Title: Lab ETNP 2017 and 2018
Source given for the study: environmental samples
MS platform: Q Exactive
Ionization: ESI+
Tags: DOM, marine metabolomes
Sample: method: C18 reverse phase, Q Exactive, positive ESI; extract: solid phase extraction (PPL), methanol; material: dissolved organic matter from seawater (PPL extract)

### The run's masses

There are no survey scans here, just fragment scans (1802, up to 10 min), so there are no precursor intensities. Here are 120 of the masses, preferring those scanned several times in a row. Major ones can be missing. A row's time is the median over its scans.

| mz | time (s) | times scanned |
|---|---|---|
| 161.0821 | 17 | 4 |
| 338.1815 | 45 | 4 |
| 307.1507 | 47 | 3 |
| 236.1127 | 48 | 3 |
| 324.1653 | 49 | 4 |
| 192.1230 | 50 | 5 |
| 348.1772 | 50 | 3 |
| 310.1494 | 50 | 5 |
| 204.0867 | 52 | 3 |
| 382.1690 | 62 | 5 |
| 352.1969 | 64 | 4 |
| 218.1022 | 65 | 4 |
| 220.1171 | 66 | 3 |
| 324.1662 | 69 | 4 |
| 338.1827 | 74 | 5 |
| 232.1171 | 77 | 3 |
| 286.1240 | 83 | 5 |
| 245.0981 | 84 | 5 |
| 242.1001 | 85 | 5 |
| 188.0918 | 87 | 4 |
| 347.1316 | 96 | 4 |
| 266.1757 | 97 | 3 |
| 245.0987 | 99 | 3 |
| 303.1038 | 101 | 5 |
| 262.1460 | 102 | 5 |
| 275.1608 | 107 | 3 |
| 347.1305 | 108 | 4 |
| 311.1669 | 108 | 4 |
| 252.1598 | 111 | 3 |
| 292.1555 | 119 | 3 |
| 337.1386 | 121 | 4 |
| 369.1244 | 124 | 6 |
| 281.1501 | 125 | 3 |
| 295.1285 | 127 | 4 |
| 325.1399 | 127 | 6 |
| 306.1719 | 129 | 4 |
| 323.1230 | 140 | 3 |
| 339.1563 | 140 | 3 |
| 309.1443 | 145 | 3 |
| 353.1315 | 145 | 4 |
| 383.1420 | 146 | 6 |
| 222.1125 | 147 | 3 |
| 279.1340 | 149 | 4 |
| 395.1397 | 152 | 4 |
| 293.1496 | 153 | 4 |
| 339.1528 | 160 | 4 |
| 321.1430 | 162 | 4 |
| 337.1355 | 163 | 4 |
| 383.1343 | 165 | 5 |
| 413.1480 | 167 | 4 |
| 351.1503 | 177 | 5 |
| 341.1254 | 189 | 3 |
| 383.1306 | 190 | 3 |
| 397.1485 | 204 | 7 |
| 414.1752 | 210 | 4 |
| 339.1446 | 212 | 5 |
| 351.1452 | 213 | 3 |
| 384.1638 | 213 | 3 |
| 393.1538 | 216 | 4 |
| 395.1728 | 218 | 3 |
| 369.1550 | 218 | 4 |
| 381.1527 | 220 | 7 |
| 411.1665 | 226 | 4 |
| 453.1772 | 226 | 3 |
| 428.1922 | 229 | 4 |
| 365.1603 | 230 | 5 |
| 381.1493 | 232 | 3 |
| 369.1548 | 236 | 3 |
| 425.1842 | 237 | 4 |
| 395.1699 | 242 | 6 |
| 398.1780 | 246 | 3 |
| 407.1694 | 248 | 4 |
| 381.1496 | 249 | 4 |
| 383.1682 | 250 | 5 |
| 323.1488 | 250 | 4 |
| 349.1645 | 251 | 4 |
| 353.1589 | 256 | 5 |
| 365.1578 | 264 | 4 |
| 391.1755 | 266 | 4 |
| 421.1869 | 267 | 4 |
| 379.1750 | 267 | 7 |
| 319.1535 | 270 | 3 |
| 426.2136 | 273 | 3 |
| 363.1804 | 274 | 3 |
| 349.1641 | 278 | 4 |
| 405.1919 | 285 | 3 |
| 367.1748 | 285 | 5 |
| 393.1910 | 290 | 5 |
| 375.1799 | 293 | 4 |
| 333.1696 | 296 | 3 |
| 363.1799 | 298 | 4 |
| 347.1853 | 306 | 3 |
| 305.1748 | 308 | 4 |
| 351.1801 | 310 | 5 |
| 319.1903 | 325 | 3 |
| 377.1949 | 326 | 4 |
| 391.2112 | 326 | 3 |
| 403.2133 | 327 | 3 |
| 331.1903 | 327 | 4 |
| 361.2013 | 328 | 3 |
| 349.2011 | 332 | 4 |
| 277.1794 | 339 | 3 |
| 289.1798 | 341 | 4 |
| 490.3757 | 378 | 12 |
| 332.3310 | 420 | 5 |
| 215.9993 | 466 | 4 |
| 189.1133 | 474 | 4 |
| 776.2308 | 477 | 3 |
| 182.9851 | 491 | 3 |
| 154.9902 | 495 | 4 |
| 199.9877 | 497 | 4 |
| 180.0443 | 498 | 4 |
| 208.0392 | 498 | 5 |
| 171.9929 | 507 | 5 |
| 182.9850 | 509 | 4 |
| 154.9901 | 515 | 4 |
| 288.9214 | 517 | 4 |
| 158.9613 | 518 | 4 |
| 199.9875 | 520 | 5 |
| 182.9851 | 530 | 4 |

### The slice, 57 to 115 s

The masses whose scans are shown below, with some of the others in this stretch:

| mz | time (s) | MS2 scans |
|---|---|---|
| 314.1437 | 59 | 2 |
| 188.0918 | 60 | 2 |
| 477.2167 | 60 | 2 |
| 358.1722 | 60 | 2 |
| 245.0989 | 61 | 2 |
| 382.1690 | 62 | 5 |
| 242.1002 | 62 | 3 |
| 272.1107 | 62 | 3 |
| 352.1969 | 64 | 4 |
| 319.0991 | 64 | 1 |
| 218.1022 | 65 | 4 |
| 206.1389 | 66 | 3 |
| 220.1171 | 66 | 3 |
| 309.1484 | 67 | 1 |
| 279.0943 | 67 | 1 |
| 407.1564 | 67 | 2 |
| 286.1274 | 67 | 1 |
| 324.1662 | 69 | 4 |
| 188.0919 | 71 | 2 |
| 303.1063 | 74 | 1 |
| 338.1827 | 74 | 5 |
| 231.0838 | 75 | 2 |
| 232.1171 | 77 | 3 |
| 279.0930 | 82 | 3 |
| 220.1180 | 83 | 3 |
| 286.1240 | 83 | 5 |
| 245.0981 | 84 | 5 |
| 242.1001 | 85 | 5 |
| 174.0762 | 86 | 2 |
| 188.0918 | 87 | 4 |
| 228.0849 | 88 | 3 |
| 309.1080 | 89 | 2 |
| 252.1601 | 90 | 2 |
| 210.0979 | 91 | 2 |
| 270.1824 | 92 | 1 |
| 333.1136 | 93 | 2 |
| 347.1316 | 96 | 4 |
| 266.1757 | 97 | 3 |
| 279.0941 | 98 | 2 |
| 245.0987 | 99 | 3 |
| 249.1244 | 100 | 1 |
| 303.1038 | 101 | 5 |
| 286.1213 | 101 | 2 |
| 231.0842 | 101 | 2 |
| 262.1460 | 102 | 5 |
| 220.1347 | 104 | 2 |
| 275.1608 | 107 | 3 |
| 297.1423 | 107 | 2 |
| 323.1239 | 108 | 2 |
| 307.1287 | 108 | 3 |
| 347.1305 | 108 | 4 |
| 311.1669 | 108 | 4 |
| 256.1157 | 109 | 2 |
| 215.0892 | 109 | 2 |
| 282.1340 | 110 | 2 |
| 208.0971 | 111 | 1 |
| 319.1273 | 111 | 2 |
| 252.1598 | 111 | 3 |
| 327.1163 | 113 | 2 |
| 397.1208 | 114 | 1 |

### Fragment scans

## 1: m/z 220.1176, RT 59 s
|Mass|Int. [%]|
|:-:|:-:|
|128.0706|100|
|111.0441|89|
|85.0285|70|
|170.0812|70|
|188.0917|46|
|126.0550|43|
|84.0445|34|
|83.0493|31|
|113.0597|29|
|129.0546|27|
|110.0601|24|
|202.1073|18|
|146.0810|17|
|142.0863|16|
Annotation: C9H18NO5+; most likely C9H17NO5 as [M+H]+. No structure assigned. Class: Organooxygen compounds.
Peak assignments: 202.1073 = C9H16NO4+ (loss of H2O) | 188.0917 = C8H14NO4+ (loss of CH4O) | 170.0812 = C8H12NO3+ | 146.0810 = C6H12NO3+ (loss of C3H6O2) | 142.0863 = C7H12NO2+ (loss of C2H6O3) | 129.0546 = C6H9O3+ (loss of C3H9NO2) | 128.0706 = C6H10NO2+ (loss of C3H8O3) | 126.0550 = C6H8NO2+ | 113.0597 = C6H9O2+ | 111.0441 = C6H7O2+ | 110.0601 = C6H8NO+ | 85.0285 = C4H5O2+ | 84.0445 = C4H6NO+ | 83.0493 = C5H7O+

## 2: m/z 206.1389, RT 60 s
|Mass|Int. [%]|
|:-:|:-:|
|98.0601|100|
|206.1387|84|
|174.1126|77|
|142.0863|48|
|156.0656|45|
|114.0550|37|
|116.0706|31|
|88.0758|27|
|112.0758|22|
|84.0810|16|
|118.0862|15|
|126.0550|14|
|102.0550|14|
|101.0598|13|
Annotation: Ion formula C9H20NO4+; adduct and structure open.
Peak assignments: 206.1387 = C9H20NO4+ (precursor) | 174.1126 = C8H16NO3+ (loss of CH4O) | 142.0863 = C7H12NO2+ | 126.0550 = C6H8NO2+ | 118.0862 = C5H12NO2+ (loss of C4H8O2) | 116.0706 = C5H10NO2+ (loss of C4H10O2) | 112.0758 = C6H10NO+ | 102.0550 = C4H8NO2+ | 101.0598 = C5H9O2+ | 98.0601 = C5H8NO+ | 88.0758 = C4H10NO+ | 84.0810 = C5H10N+

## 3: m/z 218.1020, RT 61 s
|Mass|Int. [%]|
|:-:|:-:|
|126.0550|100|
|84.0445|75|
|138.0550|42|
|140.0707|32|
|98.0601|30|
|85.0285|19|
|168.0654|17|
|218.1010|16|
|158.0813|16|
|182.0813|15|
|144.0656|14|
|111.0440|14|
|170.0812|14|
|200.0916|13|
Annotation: Ion formula C9H16NO5+; adduct and structure open.
Peak assignments: 218.1010 = C9H16NO5+ (precursor) | 200.0916 = C9H14NO4+ (loss of H2O) | 182.0813 = C9H12NO3+ (loss of 2 H2O) | 170.0812 = C8H12NO3+ (loss of CH4O2) | 168.0654 = C8H10NO3+ | 158.0813 = C7H12NO3+ (loss of C2H4O2) | 144.0656 = C6H10NO3+ (loss of C3H6O2) | 140.0707 = C7H10NO2+ (loss of C2H6O3) | 138.0550 = C7H8NO2+ | 126.0550 = C6H8NO2+ (loss of C3H8O3) | 111.0440 = C6H7O2+ | 98.0601 = C5H8NO+ | 85.0285 = C4H5O2+ | 84.0445 = C4H6NO+

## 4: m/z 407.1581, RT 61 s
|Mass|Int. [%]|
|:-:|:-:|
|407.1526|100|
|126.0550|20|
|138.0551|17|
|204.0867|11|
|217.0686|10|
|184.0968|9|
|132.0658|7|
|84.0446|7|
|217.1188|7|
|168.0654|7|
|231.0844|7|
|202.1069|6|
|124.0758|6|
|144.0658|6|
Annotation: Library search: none. No formula scored well. Fragments with one fitting formula: 144.0658 C6H10NO3+, 138.0551 C7H8NO2+, 132.0658 C5H10NO3+, 126.0550 C6H8NO2+, 124.0758 C7H10NO+, 84.0446 C4H6NO+.

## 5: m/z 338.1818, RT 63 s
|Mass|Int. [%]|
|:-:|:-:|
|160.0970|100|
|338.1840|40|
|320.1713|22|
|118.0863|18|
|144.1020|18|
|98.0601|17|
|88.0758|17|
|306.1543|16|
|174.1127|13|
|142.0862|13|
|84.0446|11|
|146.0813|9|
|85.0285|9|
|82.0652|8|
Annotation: C14H28NO8+; most likely C14H27NO8 as [M+H]+. No structure assigned.
Peak assignments: 338.1840 = C14H28NO8+ (precursor) | 320.1713 = C14H26NO7+ (loss of H2O) | 306.1543 = C13H24NO7+ (loss of CH4O) | 174.1127 = C8H16NO3+ | 160.0970 = C7H14NO3+ | 146.0813 = C6H12NO3+ | 144.1020 = C7H14NO2+ | 142.0862 = C7H12NO2+ | 118.0863 = C5H12NO2+ | 98.0601 = C5H8NO+ | 88.0758 = C4H10NO+ | 85.0285 = C4H5O2+ | 84.0446 = C4H6NO+ | 82.0652 = C5H8N+

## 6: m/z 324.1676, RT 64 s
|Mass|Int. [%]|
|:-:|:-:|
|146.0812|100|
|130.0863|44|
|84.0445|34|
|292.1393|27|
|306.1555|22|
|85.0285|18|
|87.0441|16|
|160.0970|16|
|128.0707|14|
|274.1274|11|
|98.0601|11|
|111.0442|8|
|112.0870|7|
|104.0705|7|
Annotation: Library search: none. Ranked ion formulas (unconfirmed): C14H22N5O4+, score 0.46. Fragments with one fitting formula: 160.0970 C7H14NO3+, 146.0812 C6H12NO3+, 130.0863 C6H12NO2+, 128.0707 C6H10NO2+, 112.0870 C5H10N3+, 111.0442 C6H7O2+, 104.0705 C4H10NO2+, 98.0601 C5H8NO+, 87.0441 C4H7O2+, 85.0285 C4H5O2+, 84.0445 C4H6NO+.

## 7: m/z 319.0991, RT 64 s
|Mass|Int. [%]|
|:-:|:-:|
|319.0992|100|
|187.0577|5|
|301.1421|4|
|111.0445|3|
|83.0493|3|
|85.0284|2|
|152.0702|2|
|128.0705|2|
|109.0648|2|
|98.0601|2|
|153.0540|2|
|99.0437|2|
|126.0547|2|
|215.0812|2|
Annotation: Tentative composition C11H20NaO9+. This ion alone may not settle the call.

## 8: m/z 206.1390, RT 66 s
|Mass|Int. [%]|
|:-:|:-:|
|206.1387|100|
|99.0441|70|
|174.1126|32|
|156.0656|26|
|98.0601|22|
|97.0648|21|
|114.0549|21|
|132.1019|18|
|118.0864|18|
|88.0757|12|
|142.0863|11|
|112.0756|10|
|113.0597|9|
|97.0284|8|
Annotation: Ion formula C9H20NO4+; adduct and structure open.
Peak assignments: 206.1387 = C9H20NO4+ (precursor) | 174.1126 = C8H16NO3+ (loss of CH4O) | 142.0863 = C7H12NO2+ | 132.1019 = C6H14NO2+ (loss of C3H6O2) | 118.0864 = C5H12NO2+ (loss of C4H8O2) | 113.0597 = C6H9O2+ | 112.0756 = C6H10NO+ | 99.0441 = C5H7O2+ | 98.0601 = C5H8NO+ | 97.0648 = C6H9O+ | 97.0284 = C5H5O2+ | 88.0757 = C4H10NO+

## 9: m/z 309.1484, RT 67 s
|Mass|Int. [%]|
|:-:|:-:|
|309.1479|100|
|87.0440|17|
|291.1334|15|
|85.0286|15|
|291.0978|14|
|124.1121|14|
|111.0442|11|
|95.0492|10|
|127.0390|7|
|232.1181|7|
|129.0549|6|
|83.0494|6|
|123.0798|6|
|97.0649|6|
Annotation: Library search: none. No formula scored well. Fragments with one fitting formula: 129.0549 C6H9O3+, 127.0390 C6H7O3+, 124.1121 C8H14N+, 111.0442 C6H7O2+, 97.0649 C6H9O+, 95.0492 C6H7O+, 87.0440 C4H7O2+, 85.0286 C4H5O2+, 83.0494 C5H7O+.

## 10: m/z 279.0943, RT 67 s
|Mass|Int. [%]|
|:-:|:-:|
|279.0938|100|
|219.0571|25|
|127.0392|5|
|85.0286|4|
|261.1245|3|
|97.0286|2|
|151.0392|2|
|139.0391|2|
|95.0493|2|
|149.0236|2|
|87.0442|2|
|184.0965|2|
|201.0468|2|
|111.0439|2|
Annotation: Tentative composition C18H16OP+.

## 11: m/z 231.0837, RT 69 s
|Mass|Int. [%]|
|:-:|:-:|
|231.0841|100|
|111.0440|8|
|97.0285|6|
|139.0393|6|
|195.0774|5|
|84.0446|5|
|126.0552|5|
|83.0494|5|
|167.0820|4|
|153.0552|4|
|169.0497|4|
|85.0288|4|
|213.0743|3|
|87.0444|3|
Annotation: C8H16NaO6+; most likely C8H16O6 as [M+Na]+. No structure assigned. This scan alone may not settle the call.
Peak assignments: 231.0841 = C8H16NaO6+ (precursor) | 213.0743 = C8H14NaO5+ (loss of H2O) | 153.0552 = C8H9O3+ | 139.0393 = C7H7O3+ | 111.0440 = C6H7O2+ | 97.0285 = C5H5O2+ | 87.0444 = C4H7O2+ | 85.0288 = C4H5O2+ | 83.0494 = C5H7O+

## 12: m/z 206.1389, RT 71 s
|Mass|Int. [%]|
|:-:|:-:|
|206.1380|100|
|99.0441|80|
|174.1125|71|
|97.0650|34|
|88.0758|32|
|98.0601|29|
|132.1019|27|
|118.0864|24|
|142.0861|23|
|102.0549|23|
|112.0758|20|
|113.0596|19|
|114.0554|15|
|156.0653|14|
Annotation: C9H20NO4+; most likely C9H19NO4 as [M+H]+. No structure assigned.
Peak assignments: 206.1380 = C9H20NO4+ (precursor) | 174.1125 = C8H16NO3+ (loss of CH4O) | 142.0861 = C7H12NO2+ | 132.1019 = C6H14NO2+ (loss of C3H6O2) | 118.0864 = C5H12NO2+ (loss of C4H8O2) | 113.0596 = C6H9O2+ | 112.0758 = C6H10NO+ | 102.0549 = C4H8NO2+ | 99.0441 = C5H7O2+ | 98.0601 = C5H8NO+ | 97.0650 = C6H9O+ | 88.0758 = C4H10NO+

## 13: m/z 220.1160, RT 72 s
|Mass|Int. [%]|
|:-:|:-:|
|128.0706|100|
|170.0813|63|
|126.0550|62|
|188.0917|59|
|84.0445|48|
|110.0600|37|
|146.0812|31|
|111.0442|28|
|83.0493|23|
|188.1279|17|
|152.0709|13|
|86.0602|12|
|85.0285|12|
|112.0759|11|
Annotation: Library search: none. No formula scored well. Fragments with one fitting formula: 146.0812 C6H12NO3+, 128.0706 C6H10NO2+.

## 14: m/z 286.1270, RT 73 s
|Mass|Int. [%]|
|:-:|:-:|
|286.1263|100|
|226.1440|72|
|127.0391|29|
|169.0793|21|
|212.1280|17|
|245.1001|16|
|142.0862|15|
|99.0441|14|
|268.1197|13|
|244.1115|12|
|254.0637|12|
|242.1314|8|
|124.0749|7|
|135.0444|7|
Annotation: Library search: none. Ranked ion formulas (unconfirmed): C13H20NO6+, score 0.46. Fragments with one fitting formula: 142.0862 C7H12NO2+, 127.0391 C6H7O3+, 99.0441 C5H7O2+.

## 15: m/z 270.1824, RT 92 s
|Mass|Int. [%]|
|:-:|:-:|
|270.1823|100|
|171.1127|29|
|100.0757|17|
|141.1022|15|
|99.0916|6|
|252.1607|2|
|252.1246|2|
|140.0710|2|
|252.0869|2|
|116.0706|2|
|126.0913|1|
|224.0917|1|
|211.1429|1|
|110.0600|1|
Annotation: Tentative composition C13H24N3O3+.
Peak assignments: 270.1823 = C13H24N3O3+ (precursor) | 171.1127 = C8H15N2O2+ (loss of C5H9NO) | 141.1022 = C7H13N2O+ | 140.0710 = C7H10NO2+ | 126.0913 = C7H12NO+ | 116.0706 = C5H10NO2+ | 110.0600 = C6H8NO+ | 100.0757 = C5H10NO+ | 99.0916 = C5H11N2+

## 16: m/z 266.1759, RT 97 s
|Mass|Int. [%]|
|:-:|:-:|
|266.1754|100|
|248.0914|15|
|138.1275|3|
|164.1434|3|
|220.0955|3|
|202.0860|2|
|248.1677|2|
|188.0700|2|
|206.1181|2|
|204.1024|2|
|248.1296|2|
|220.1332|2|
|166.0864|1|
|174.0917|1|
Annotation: Tentative composition C15H24NO3+. This scan alone may not settle the call.

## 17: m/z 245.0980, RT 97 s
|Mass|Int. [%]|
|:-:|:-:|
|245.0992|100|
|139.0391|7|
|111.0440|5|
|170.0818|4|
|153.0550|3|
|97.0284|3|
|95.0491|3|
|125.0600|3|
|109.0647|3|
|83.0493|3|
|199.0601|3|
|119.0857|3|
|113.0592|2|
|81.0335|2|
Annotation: Tentative composition C9H18NaO6+. This scan alone may not settle the call.
Peak assignments: 245.0992 = C9H18NaO6+ (precursor) | 153.0550 = C8H9O3+ | 139.0391 = C7H7O3+ | 125.0600 = C7H9O2+ | 119.0857 = C9H11+ | 113.0592 = C6H9O2+ | 111.0440 = C6H7O2+ | 109.0647 = C7H9O+ | 97.0284 = C5H5O2+ | 95.0491 = C6H7O+ | 83.0493 = C5H7O+ | 81.0335 = C5H5O+

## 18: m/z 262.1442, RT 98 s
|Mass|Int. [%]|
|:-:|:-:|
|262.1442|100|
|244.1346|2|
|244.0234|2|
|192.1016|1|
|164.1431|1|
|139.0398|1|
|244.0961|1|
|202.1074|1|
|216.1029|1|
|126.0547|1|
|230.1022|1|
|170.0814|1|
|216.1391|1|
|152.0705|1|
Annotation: Tentative composition C15H20NO3+.
Peak assignments: 262.1442 = C15H20NO3+ (precursor) | 216.1391 = C14H18NO+ (loss of CH2O2) | 216.1029 = C13H14NO2+ (loss of C2H6O) | 192.1016 = C11H14NO2+ (loss of C4H6O) | 170.0814 = C8H12NO3+ (loss of C7H8) | 164.1431 = C11H18N+ (loss of C4H2O3) | 152.0705 = C8H10NO2+ | 139.0398 = C7H7O3+ | 126.0547 = C6H8NO2+

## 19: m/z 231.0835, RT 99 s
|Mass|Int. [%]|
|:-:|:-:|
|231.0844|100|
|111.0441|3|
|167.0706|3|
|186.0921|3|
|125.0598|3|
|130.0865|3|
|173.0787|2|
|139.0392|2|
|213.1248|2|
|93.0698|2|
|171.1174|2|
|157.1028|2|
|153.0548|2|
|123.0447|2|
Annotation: Tentative composition C8H16NaO6+. The call may need more than this one scan.
Peak assignments: 231.0844 = C8H16NaO6+ (precursor) | 173.0787 = C6H14NaO4+ (loss of C2H2O2) | 153.0548 = C8H9O3+ | 139.0392 = C7H7O3+ | 125.0598 = C7H9O2+ | 123.0447 = C7H7O2+ | 111.0441 = C6H7O2+ | 93.0698 = C7H9+

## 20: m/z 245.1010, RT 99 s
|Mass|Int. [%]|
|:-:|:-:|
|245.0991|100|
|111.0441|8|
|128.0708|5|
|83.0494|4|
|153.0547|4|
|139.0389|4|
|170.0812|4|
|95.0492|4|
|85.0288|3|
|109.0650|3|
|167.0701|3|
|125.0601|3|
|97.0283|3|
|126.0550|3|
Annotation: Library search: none. No formula scored well. Losses from the precursor: C6H10O5 to 83.0494. Fragments with one fitting formula: 170.0812 C8H12NO3+, 153.0547 C8H9O3+, 139.0389 C7H7O3+, 128.0708 C6H10NO2+, 126.0550 C6H8NO2+, 125.0601 C7H9O2+, 111.0441 C6H7O2+, 109.0650 C7H9O+, 97.0283 C5H5O2+, 95.0492 C6H7O+, 85.0288 C4H5O2+, 83.0494 C5H7O+.

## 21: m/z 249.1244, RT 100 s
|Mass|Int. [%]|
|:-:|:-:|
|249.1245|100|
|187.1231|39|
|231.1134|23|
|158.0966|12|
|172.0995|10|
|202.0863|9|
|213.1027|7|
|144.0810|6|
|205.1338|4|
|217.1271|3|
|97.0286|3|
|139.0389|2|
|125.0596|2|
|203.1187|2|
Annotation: C13H17N2O3+; most likely C13H16N2O3 as [M+H]+. No structure assigned.
Peak assignments: 249.1245 = C13H17N2O3+ (precursor) | 231.1134 = C13H15N2O2+ (loss of H2O) | 213.1027 = C13H13N2O+ (loss of 2 H2O) | 205.1338 = C12H17N2O+ (loss of CO2) | 203.1187 = C12H15N2O+ (loss of CH2O2) | 202.0863 = C12H12NO2+ (loss of CH5NO) | 187.1231 = C12H15N2+ (loss of CH2O3) | 172.0995 = C11H12N2+• | 158.0966 = C11H12N+ (loss of C2H5NO3) | 144.0810 = C10H10N+ | 139.0389 = C7H7O3+ | 125.0596 = C7H9O2+ | 97.0286 = C5H5O2+

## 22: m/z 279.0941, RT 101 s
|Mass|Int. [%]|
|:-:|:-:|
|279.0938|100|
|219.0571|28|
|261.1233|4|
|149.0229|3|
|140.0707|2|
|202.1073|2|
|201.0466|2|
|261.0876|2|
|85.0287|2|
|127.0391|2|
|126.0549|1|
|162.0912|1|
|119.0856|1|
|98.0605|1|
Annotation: Tentative composition C18H16OP+. This scan alone may not settle the call.

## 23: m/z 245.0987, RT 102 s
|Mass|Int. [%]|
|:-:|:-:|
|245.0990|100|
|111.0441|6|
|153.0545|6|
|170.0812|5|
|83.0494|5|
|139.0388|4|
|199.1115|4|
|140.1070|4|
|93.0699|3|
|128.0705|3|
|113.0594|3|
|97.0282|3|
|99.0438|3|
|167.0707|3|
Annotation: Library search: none. No formula scored well. Fragments with one fitting formula: 170.0812 C8H12NO3+, 93.0699 C7H9+, 83.0494 C5H7O+.

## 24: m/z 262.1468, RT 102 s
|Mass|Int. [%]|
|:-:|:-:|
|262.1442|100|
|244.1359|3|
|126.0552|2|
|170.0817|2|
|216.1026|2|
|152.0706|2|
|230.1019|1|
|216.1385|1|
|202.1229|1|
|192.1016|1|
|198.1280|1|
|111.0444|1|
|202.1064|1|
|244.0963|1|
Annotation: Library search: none. Ranked ion formulas (unconfirmed): C12H24NO3S+, score 0.71. If right, neutral C12H23NO3S, [M+H]+. Assuming C12H24NO3S+: fragments: 244.1359 C12H22NO2S+, 170.0817 C8H12NO3+, 126.0552 C6H8NO2+, 111.0444 C6H7O2+. Losses from the precursor: H2O to 244.1359.

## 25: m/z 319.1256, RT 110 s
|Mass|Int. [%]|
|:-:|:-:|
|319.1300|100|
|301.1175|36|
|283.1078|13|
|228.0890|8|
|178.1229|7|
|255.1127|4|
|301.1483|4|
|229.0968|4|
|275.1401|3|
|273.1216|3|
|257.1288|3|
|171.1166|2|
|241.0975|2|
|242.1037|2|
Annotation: Tentative composition C16H19N2O5+.
Peak assignments: 319.1300 = C16H19N2O5+ (precursor) | 301.1175 = C16H17N2O4+ (loss of H2O) | 283.1078 = C16H15N2O3+ (loss of 2 H2O) | 275.1401 = C15H19N2O3+ (loss of CO2) | 257.1288 = C15H17N2O2+ (loss of CH2O3) | 255.1127 = C15H15N2O2+ (loss of CH2O2 + H2O) | 241.0975 = C14H13N2O2+ (loss of C2H6O3) | 229.0968 = C13H13N2O2+ (loss of C3H6O3) | 228.0890 = C13H12N2O2+• | 178.1229 = C11H16NO+ | 171.1166 = C13H15+

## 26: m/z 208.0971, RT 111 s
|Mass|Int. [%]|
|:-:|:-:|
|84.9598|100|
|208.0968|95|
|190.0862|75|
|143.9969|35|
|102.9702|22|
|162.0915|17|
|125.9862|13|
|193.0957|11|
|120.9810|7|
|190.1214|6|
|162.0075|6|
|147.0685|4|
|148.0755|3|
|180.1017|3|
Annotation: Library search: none. No formula scored well. Losses from the precursor: H2O to 190.0862, CH2O2 to 162.0915.

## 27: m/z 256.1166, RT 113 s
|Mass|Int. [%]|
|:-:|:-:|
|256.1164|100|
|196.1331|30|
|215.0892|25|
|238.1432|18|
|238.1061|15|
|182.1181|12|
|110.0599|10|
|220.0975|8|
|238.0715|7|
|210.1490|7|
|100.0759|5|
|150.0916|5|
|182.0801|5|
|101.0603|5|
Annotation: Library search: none. No formula scored well. Losses from the precursor: H2O to 238.1061, C6H10O4 to 110.0599. Fragments with one fitting formula: 150.0916 C9H12NO+, 101.0603 C5H9O2+, 100.0759 C5H10NO+.

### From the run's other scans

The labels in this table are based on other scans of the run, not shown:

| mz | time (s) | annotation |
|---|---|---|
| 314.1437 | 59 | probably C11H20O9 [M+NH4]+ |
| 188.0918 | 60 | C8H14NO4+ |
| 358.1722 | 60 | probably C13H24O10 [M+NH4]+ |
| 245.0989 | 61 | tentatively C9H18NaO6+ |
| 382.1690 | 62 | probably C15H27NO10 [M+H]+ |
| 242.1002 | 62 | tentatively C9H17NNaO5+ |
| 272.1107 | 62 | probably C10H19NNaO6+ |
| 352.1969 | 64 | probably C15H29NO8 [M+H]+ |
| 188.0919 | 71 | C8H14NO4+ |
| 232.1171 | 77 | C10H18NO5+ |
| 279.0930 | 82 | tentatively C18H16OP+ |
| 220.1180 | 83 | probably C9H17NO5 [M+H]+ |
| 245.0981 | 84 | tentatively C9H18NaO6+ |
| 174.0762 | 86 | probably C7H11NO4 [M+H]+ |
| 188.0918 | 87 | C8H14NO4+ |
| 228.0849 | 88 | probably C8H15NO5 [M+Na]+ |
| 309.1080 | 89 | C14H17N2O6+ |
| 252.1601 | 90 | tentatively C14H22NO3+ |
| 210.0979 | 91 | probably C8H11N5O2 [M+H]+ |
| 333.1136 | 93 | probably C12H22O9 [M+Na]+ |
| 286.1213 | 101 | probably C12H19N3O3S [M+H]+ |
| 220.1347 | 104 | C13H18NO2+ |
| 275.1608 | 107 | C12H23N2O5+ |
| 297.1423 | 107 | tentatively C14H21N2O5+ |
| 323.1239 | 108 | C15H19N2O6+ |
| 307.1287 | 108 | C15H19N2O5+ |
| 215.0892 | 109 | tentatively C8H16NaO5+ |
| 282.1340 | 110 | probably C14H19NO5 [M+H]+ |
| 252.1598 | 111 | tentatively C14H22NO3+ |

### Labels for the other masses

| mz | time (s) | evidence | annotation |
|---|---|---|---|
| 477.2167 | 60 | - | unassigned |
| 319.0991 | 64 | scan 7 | tentatively C11H20NaO9+ |
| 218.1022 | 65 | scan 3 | C9H16NO5+ |
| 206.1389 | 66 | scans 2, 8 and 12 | probably C9H19NO4 [M+H]+ |
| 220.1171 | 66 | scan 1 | probably C9H17NO5 [M+H]+ |
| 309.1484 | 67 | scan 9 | unassigned |
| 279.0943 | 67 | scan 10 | tentatively C18H16OP+ |
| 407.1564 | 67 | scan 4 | unassigned |
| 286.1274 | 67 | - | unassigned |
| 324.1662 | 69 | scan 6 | unassigned |
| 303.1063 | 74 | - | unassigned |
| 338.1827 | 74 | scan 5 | probably C14H27NO8 [M+H]+ |
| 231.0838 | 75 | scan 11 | probably C8H16O6 [M+Na]+ |
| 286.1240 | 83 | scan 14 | unassigned |
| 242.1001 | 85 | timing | probably [M+Na]+ of the molecule that gives 220.1180 (C9H17NO5) |
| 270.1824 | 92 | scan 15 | tentatively C13H24N3O3+ |
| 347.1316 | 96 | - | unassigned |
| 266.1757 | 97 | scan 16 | tentatively C15H24NO3+ |
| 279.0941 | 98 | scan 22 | tentatively C18H16OP+ |
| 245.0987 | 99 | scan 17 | tentatively C9H18NaO6+ |
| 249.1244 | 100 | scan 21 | probably C13H16N2O3 [M+H]+ |
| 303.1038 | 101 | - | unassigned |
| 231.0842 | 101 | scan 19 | tentatively C8H16NaO6+ |
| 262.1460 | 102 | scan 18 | tentatively C15H20NO3+ |
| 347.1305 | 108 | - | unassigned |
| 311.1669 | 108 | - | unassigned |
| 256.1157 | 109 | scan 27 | unassigned |
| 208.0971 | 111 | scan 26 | unassigned |
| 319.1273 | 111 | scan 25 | tentatively C16H19N2O5+ |
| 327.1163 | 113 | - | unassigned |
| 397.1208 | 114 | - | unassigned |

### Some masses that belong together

- At 83 s, 2 masses probably come from one molecule, C9H17NO5: 220.1180 [M+H]+ and 242.1001 [M+Na]+.